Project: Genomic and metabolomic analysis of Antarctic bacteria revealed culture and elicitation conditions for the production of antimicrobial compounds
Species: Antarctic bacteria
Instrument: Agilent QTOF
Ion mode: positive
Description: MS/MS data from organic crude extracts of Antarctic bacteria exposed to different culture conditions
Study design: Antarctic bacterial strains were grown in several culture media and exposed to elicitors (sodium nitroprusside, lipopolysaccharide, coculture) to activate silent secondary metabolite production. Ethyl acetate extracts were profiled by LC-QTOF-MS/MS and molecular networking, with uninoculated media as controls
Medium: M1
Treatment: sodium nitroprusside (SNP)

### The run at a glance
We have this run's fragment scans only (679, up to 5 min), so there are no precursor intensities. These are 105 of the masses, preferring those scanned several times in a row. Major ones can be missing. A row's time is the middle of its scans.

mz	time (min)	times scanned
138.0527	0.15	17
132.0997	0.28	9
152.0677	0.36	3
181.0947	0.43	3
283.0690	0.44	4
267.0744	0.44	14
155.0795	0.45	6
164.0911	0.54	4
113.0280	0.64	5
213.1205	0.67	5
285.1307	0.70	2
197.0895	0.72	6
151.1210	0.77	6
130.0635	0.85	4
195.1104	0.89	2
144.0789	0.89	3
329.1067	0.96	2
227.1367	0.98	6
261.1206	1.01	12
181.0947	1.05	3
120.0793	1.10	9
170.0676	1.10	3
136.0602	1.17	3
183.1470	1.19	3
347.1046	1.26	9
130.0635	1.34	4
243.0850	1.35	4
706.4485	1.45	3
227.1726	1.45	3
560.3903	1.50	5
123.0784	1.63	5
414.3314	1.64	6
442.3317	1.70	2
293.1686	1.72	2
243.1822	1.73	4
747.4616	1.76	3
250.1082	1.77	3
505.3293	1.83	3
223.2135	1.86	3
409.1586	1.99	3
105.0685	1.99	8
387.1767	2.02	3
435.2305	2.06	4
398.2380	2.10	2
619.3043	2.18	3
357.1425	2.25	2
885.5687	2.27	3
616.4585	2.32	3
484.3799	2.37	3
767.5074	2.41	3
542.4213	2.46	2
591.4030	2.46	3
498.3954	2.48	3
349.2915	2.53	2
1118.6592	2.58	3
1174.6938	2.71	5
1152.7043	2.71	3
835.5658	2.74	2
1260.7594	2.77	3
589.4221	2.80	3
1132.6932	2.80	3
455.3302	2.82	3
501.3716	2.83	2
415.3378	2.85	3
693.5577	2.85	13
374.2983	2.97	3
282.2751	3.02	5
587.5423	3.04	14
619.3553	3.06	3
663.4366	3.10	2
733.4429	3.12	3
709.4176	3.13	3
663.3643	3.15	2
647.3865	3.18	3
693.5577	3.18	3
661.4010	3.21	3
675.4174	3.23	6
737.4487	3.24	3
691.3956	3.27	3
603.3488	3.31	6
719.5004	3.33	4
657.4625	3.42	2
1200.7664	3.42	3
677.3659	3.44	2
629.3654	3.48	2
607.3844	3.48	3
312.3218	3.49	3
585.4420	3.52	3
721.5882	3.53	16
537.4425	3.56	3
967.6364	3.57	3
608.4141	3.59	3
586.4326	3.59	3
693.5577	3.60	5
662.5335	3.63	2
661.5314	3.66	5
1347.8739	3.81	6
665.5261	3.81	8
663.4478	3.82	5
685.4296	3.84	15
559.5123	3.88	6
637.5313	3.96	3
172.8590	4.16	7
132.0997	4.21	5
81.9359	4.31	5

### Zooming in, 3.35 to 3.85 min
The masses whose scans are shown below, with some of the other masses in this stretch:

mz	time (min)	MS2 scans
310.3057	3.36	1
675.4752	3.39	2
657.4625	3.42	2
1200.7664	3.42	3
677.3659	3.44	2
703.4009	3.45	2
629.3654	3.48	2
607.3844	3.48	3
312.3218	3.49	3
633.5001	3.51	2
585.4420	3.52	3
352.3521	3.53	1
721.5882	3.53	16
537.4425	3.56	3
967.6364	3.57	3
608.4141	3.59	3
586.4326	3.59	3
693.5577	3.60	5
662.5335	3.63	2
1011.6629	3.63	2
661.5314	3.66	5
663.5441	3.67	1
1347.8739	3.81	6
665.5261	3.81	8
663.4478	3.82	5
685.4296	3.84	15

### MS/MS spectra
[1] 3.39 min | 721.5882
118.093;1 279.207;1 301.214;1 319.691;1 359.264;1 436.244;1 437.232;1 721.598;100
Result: Best ion formula, uncertain: C51H77O2+. A better scan would help confirm this.

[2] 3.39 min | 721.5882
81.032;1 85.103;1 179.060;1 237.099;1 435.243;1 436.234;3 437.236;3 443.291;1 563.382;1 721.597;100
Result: Best ion formula, uncertain: C51H77O2+. A better scan would help confirm this.

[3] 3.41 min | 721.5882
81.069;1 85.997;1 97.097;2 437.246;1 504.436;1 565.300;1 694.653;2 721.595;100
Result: Best ion formula, uncertain: C51H77O2+.

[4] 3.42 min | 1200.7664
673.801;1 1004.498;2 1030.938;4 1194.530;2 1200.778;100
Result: Best ion formula, uncertain: C73H108NaO12+. The selected precursor is its M+1 isotope peak.

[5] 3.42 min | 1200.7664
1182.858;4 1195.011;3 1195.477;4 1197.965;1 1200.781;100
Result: Best ion formula, uncertain: C73H108NaO12+. The selected precursor is its M+1 isotope peak.

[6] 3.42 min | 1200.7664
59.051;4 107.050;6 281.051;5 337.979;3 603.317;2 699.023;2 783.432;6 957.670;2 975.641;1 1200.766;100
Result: Likely Antioxidant 1010, CC(C)(C)c1cc(CCC(=O)OCC(COC(=O)CCc2cc(C(C)(C)C)c(O)c(C(C)(C)C)c2)(COC(=O)CCc2cc(C(C)(C)C)c(O)c(C(C)(C)C)c2)COC(=O)CCc2cc(C(C)(C)C)c(O)c(C(C)(C)C)c2)cc(C(C)(C)C)c1O (C73H108O12, [M+Na]+). Likely class: Carboxylic acids and derivatives. The selected precursor is its M+1 isotope peak.

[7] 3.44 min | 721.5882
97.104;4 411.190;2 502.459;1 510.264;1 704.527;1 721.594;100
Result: Best ion formula, uncertain: C51H77O2+. A better scan would help confirm this.

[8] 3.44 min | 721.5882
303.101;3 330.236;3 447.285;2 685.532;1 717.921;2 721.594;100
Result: Best ion formula, uncertain: C51H77O2+. A better scan would help confirm this.

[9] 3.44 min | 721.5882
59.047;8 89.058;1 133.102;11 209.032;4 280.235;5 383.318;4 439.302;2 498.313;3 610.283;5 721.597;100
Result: Best ion formula, uncertain: C51H77O2+. A better scan would help confirm this.

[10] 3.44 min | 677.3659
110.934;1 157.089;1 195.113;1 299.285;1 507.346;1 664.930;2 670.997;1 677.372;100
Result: Best ion formula, uncertain: C41H49N4O5+. A better scan would help confirm this.

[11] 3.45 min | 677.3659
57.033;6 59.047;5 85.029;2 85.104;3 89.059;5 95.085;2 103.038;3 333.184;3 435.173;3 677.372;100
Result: Best ion formula, uncertain: C41H49N4O5+. A better scan would help confirm this.
Assigned peaks:
- 57.033 C3H5O+
- 85.029 C4H5O2+
- 95.085 C7H11+
- 103.038 C4H7O3+
- 333.184 C23H25O2+
- 435.173 C28H23N2O3+
- 677.372 C41H49N4O5+ (precursor)

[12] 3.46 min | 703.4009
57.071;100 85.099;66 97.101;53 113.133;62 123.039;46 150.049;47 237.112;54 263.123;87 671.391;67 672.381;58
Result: Low-mass fragments fit 113.133 C8H17+, 97.101 C7H13+, 57.071 C4H9+.

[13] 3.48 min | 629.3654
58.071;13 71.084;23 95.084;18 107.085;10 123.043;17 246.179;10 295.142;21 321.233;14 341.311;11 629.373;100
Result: Best ion formula, uncertain: C38H55NaO4P+. Another ion of the same compound would help confirm this.

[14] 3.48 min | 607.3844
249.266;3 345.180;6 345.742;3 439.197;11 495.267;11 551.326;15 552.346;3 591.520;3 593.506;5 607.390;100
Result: Best ion formula, uncertain: C38H56O4P+. A better scan would help confirm this.

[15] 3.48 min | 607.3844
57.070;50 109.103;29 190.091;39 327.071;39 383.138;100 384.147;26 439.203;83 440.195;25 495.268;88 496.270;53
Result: Low-mass fragments fit 57.070 C4H9+.

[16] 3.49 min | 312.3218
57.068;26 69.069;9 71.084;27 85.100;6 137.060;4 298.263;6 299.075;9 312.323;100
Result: Best ion formula, uncertain: C20H42NO+. A better scan would help confirm this.

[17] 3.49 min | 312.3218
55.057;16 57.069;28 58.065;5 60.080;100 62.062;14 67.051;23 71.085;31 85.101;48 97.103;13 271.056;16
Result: Best ion formula, uncertain: C20H42NO+.
Assigned peaks:
- 57.069 C4H9+
- 58.065 C3H8N+
- 60.080 C3H10N+
- 71.085 C5H11+
- 85.101 C6H13+

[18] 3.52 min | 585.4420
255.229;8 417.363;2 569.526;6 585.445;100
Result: Best ion formula, uncertain: C37H62O3P+.

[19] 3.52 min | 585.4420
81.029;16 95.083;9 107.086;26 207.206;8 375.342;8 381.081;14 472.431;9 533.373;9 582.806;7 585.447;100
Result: Low-mass fragments fit 107.086 C8H11+.

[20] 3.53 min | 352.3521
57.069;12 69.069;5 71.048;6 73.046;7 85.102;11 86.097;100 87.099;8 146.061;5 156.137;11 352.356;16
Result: C23H46NO+; most likely C23H45NO as [M+H]+. No structure assigned. Likely class: Piperidines.
Assigned peaks:
- 57.069 C4H9+
- 69.069 C5H9+
- 71.048 C4H7O+
- 85.102 C6H13+
- 86.097 C5H12N+
- 156.137 C9H18NO+
- 352.356 C23H46NO+ (precursor)
Structure candidates for C23H45NO [M+H]+, most likely first:
- 1-piperidin-1-yloctadecan-1-one, CCCCCCCCCCCCCCCCCC(=O)N1CCCCC1 (in silico): 0.13
- something else: 0.87

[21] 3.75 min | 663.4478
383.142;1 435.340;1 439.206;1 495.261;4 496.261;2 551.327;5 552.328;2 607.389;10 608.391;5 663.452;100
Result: [M+H]+ of C42H63O4P. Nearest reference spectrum Tris(2,4-di-tert-butylphenyl)phosphate, CC(C)(C)c1cc(C(C)(C)C)ccc1OP(=O)(Oc1ccc(C(C)(C)C)cc1C(C)(C)C)Oc1ccc(C(C)(C)C)cc1C(C)(C)C; the fit is partial, so an isomer is as likely. Class: Organic acids and derivatives > Organic phosphoric acids and derivatives.
Assigned peaks:
- 383.142 C22H24O4P+
- 551.327 C34H48O4P+
- 607.389 C38H56O4P+ (C4H8 lost)
- 663.452 C42H64O4P+ (precursor)

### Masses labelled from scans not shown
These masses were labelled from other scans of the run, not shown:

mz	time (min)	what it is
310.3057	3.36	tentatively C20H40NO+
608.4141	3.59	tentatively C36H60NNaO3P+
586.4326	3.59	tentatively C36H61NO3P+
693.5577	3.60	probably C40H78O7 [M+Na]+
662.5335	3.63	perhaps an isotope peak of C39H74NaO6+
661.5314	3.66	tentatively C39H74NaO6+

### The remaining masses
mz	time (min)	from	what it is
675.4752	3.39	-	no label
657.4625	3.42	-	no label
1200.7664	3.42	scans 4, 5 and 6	perhaps an isotope peak of C73H108NaO12+
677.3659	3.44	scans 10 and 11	tentatively C41H49N4O5+
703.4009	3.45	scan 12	no label
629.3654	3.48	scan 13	tentatively C38H55NaO4P+
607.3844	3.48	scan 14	tentatively C38H56O4P+
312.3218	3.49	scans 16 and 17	tentatively C20H42NO+
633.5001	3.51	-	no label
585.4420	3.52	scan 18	tentatively C37H62O3P+
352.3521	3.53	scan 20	probably C23H45NO [M+H]+
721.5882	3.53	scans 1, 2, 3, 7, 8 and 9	tentatively C51H77O2+
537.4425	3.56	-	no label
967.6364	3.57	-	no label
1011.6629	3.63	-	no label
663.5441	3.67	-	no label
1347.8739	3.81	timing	probably [2M+Na]+ of the molecule that gives 663.4478 (tentatively Tris(2,4-di-tert-butylphenyl)phosphate or an isomer), usually a lab contaminant
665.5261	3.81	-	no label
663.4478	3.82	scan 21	tentatively Tris(2,4-di-tert-butylphenyl)phosphate or an isomer, C42H63O4P [M+H]+, usually a lab contaminant
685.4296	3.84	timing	probably [M+Na]+ of the molecule that gives 663.4478 (tentatively Tris(2,4-di-tert-butylphenyl)phosphate or an isomer), usually a lab contaminant

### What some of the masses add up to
- At 3.82 min, 3 masses probably come from one molecule, tentatively Tris(2,4-di-tert-butylphenyl)phosphate or an isomer (C42H63O4P), usually a lab contaminant: 663.4478 [M+H]+, 685.4296 [M+Na]+ and 1347.8739 [2M+Na]+.